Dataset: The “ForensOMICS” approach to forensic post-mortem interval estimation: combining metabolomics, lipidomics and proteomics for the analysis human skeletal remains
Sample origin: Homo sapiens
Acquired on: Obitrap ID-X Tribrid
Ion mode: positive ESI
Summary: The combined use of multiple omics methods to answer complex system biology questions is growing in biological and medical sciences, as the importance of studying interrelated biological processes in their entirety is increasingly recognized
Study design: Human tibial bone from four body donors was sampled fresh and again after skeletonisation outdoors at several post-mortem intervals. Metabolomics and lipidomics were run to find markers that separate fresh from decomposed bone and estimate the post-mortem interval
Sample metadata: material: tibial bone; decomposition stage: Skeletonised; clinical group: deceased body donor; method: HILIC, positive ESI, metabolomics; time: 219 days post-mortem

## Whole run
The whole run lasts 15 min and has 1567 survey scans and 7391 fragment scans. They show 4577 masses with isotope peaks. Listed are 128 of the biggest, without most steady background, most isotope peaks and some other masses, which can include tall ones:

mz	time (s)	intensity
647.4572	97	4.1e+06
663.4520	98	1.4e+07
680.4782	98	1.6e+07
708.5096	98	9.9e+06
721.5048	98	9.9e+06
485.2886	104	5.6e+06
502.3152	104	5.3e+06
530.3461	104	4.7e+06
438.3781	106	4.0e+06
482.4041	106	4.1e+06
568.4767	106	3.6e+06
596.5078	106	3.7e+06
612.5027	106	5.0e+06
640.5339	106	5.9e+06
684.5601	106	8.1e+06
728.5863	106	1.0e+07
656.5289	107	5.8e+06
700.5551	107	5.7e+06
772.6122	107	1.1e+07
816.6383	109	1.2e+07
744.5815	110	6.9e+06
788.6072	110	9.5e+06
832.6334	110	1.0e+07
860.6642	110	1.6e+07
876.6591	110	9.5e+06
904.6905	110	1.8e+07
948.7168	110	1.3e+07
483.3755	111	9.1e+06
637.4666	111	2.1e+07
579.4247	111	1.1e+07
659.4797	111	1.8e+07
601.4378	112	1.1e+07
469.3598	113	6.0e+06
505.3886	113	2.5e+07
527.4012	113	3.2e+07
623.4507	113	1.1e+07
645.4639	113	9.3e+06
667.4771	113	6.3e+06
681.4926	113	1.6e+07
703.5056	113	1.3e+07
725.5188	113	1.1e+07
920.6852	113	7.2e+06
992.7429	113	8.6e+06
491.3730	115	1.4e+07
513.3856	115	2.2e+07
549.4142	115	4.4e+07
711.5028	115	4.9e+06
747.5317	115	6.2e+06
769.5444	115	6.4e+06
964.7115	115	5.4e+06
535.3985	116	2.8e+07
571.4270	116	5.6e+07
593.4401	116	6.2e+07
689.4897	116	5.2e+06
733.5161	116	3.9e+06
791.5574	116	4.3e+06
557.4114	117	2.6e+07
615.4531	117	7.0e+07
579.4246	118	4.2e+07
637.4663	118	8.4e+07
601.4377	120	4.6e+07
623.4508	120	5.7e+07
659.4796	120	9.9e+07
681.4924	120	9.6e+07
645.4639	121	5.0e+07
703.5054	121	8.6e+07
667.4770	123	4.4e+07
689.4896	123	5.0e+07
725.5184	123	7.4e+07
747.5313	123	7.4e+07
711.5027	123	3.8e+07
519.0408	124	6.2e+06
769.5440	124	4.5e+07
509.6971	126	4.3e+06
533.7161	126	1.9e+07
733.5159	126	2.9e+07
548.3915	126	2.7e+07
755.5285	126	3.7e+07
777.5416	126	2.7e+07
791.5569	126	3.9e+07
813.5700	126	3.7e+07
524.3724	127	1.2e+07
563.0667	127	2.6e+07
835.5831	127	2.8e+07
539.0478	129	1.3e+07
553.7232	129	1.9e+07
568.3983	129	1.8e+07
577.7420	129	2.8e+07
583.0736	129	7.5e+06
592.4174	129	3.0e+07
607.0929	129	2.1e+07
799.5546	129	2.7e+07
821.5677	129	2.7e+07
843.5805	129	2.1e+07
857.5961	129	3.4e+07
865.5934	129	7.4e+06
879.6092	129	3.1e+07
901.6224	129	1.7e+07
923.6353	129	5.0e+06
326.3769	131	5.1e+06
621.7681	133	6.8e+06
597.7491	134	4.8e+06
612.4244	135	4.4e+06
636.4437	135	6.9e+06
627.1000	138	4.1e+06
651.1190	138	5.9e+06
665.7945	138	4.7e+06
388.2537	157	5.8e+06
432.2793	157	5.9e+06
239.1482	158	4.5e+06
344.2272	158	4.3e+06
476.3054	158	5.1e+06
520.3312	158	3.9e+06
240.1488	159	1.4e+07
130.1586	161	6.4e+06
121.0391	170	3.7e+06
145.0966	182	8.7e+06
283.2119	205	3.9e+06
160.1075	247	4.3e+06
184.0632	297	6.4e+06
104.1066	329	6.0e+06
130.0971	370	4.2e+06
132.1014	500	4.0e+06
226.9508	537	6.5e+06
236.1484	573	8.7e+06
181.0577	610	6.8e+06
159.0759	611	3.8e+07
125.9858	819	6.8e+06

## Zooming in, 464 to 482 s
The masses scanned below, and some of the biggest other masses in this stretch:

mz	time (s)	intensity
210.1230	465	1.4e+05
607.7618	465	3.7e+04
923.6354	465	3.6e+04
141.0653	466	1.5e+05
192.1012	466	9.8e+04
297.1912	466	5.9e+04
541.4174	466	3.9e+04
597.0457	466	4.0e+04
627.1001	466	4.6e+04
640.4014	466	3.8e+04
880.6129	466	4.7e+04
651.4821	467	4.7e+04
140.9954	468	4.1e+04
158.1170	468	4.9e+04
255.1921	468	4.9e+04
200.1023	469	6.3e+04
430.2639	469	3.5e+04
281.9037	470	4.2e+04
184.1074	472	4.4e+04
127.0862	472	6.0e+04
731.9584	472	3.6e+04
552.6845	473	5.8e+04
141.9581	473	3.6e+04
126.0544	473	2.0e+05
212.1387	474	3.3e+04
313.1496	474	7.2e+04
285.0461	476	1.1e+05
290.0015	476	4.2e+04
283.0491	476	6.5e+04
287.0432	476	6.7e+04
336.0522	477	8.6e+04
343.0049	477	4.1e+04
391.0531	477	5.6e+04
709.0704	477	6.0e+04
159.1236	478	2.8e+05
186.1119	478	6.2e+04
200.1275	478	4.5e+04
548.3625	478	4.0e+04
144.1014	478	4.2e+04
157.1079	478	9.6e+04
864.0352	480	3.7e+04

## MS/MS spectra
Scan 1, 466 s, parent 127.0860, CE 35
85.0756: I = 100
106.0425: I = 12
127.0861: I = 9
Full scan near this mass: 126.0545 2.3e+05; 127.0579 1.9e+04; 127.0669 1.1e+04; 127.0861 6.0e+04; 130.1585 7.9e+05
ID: C6H11N2O+; most likely C6H10N2O as [M+H]+. No structure assigned. This scan alone may not settle the call. Confidence 0.77.
Peaks:
85.0756 C4H9N2+ (loss of C2H2O)
127.0861 C6H11N2O+ (precursor)

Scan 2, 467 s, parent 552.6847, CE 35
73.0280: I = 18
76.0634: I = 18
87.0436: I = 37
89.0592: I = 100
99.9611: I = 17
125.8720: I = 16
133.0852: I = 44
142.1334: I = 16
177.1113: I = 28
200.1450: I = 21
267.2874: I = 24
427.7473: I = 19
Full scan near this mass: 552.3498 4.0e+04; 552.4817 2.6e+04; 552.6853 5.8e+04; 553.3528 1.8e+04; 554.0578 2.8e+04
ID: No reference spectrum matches. No confident formula. The spectrum may be mixed.

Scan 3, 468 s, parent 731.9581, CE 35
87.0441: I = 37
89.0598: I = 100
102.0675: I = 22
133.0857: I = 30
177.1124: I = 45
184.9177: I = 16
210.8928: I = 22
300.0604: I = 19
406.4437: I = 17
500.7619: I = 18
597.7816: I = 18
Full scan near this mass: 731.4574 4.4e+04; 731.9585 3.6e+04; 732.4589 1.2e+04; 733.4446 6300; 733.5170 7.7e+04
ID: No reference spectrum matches. No confident formula. The spectrum may be mixed.

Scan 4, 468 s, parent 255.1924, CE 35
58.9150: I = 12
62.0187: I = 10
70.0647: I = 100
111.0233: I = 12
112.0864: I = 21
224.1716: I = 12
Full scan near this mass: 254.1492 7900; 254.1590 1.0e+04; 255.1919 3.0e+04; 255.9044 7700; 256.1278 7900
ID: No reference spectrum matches. No confident formula.

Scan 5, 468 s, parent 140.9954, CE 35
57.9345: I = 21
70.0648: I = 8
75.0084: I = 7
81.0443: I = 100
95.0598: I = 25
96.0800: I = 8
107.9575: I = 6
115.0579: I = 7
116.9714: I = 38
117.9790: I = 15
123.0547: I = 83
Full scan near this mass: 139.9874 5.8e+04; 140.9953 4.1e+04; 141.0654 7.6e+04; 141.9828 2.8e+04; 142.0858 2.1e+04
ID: Likely inorganic or metal-containing ion. This scan alone may not settle the call. Confidence 0.78. The spectrum may be mixed.

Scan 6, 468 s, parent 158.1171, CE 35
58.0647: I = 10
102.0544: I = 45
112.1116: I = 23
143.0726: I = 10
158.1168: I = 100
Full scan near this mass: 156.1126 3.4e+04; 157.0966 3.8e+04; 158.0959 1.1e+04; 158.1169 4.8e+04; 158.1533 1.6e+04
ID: C8H16NO2+; most likely C8H15NO2 as [M+H]+. No structure assigned. Confidence 0.84.
Peaks:
58.0647 C3H8N+
102.0544 C4H8NO2+ (loss of C4H8)
112.1116 C7H14N+ (loss of CH2O2)
158.1168 C8H16NO2+ (precursor)
Structure candidates for C8H15NO2 [M+H]+, most likely first:
butyl 3-imino-2-methylpropanoate, CCCCOC(=O)C(C)C=N 0.10
something else 0.90

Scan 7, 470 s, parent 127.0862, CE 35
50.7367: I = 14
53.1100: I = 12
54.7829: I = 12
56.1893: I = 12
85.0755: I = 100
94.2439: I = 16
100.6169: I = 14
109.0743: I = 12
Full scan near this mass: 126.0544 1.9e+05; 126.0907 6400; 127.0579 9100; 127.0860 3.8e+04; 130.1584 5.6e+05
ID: C6H11N2O+; most likely C6H10N2O as [M+H]+. No structure assigned. This scan alone may not settle the call. Confidence 0.83.
Peaks:
85.0755 C4H9N2+ (loss of C2H2O)

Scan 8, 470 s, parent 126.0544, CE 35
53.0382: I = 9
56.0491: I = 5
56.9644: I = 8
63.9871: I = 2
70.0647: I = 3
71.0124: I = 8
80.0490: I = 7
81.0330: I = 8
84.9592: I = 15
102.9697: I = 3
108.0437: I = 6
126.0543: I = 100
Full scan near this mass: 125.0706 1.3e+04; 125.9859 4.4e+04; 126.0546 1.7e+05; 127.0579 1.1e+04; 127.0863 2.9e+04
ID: C6H8NO2+; most likely C6H7NO2 as [M+H]+. No structure assigned. Confidence 0.79.
Peaks:
53.0382 C4H5+ (loss of C2H3NO2)
56.0491 C3H6N+ (loss of C3H2O2)
70.0647 C4H8N+ (loss of C2O2)
71.0124 C3H3O2+ (loss of C3H5N)
80.0490 C5H6N+ (loss of CH2O2)
81.0330 C5H5O+ (loss of CH3NO)
108.0437 C6H6NO+ (loss of H2O)
126.0543 C6H8NO2+ (precursor)
Structure candidates for C6H7NO2 [M+H]+, most likely first:
7-methyl-4H-1,4-oxazepin-5-one, CC1=CC(=O)NC=CO1 0.09
2-methyl-4H-1,4-oxazepin-5-one, CC1=CNC(=O)C=CO1 0.06
Cc1occc(=O)c1N (in silico) 0.04
2-methyl-1,4-oxazepin-6-ol, CC1=CN=CC(O)=CO1 0.03
Cc1c(N)occc1=O (in silico) 0.03
something else 0.75

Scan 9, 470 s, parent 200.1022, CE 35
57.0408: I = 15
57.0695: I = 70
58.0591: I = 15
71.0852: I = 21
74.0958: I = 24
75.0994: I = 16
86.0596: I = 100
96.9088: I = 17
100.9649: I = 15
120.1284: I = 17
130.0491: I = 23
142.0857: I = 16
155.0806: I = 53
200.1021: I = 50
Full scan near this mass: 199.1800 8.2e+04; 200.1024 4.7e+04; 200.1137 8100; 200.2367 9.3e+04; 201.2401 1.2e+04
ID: Ion formula probably C8H14N3O3+. Confidence 0.51. The spectrum may be mixed.
Peaks:
57.0695 C4H9+
71.0852 C5H11+
74.0958 C4H12N+
86.0596 C4H8NO+
130.0491 C5H8NO3+ (loss of C3H6N2)
142.0857 C7H12NO2+ (loss of CH2N2O)
155.0806 C7H11N2O2+ (loss of CH3NO)
200.1021 C8H14N3O3+ (precursor)

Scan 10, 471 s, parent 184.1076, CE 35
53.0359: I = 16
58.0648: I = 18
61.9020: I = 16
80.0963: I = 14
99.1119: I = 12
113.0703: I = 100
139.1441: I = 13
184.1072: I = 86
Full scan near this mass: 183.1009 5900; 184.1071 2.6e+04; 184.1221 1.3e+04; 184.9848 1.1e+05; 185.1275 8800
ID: Ion formula probably C8H14N3O2+. Confidence 0.59.
Peaks:
58.0648 C3H8N+
113.0703 C5H9N2O+ (loss of C3H5NO)
184.1072 C8H14N3O2+ (precursor)
Structure candidates for C8H13N3O2 [M+H]+, most likely first:
N-[2-(2-oxoimidazolidin-1-yl)ethyl]prop-2-enamide, C=CC(=O)NCCN1CCNC1=O 0.11
something else 0.89

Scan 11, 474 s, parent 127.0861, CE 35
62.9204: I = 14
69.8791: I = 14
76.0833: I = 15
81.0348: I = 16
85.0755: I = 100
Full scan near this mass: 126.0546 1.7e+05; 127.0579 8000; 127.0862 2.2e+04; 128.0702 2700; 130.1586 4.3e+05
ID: C6H11N2O+; most likely C6H10N2O as [M+H]+. No structure assigned. Confidence 0.90.
Peaks:
85.0755 C4H9N2+ (loss of C2H2O)

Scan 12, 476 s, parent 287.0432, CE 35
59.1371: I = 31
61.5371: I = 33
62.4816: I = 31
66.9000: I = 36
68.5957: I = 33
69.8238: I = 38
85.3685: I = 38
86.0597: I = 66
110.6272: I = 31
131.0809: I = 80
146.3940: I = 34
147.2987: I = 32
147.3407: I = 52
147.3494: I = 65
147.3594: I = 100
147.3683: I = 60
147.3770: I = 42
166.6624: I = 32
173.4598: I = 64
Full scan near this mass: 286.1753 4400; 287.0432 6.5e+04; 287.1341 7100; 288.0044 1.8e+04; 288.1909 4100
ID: Ion formula probably C10H13N4O2S2+. The selected precursor is its M+2 isotope peak.

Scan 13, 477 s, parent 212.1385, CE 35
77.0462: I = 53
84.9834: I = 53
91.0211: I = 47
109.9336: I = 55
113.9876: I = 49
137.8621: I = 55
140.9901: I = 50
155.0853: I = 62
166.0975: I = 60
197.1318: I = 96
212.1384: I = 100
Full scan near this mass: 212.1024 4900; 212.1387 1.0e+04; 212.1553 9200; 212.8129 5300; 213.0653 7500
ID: Ion formula C10H18N3O2+; adduct and structure open. This scan alone may not settle the call. Some main peaks are unassigned, so the spectrum may be mixed. The spectrum may be mixed.

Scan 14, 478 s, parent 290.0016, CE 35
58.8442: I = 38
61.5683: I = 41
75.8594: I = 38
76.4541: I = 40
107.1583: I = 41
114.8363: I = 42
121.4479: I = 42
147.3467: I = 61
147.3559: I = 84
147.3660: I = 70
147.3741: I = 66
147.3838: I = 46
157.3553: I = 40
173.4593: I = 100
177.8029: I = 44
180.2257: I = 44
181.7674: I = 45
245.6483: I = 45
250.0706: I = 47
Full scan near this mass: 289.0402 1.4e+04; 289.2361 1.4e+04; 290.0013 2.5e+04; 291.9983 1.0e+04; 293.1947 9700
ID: Ion formula probably C10H9N3NaO2S2+. Another ion of the same compound would help confirm this. Some main peaks are unassigned, so the spectrum may be mixed.

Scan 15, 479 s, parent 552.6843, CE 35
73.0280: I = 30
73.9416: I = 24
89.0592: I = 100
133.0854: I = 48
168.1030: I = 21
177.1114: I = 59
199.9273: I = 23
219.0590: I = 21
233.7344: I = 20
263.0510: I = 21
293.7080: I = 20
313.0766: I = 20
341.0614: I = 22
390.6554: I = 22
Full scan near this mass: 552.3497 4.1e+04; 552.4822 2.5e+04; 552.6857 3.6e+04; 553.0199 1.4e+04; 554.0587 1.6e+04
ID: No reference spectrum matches. No confident formula. The spectrum may be mixed.

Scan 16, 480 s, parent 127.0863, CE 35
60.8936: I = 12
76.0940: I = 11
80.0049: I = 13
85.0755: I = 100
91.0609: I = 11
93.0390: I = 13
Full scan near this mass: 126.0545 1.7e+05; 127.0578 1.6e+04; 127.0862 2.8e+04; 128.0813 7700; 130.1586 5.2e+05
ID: C6H11N2O+; most likely C6H10N2O as [M+H]+. No structure assigned. Confidence 0.86.
Peaks:
85.0755 C4H9N2+ (loss of C2H2O)

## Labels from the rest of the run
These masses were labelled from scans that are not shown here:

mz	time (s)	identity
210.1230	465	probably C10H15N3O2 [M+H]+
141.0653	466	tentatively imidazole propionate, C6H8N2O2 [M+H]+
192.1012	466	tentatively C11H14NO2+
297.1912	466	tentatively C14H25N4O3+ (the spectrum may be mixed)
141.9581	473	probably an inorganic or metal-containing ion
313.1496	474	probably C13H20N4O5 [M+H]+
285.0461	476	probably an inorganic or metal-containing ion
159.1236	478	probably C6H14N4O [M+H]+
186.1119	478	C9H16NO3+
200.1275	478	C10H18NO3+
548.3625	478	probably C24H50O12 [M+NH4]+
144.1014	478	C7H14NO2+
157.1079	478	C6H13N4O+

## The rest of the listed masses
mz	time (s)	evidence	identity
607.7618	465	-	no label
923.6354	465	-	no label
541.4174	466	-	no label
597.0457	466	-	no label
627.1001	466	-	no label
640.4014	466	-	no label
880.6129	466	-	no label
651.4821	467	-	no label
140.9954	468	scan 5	probably an inorganic or metal-containing ion
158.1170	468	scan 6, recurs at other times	probably C8H15NO2 [M+H]+ (perhaps background, or a peak's tail)
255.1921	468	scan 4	no label
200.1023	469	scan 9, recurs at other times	tentatively C8H14N3O3+ (the spectrum may be mixed) (perhaps background, or a peak's tail)
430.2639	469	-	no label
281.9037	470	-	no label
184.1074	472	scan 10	tentatively C8H14N3O2+
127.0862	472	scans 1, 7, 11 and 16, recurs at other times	probably C6H10N2O [M+H]+ (perhaps background, or a peak's tail)
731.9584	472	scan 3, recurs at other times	no label (perhaps background, or a peak's tail)
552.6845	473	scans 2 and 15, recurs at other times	no label (perhaps background, or a peak's tail)
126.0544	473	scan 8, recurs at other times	probably C6H7NO2 [M+H]+ (perhaps background, or a peak's tail)
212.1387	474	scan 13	probably C10H18N3O2+ (the spectrum may be mixed)
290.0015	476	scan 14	tentatively C10H9N3NaO2S2+ (the spectrum may be mixed)
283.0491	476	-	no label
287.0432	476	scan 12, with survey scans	probably an isotope peak of 285.0461
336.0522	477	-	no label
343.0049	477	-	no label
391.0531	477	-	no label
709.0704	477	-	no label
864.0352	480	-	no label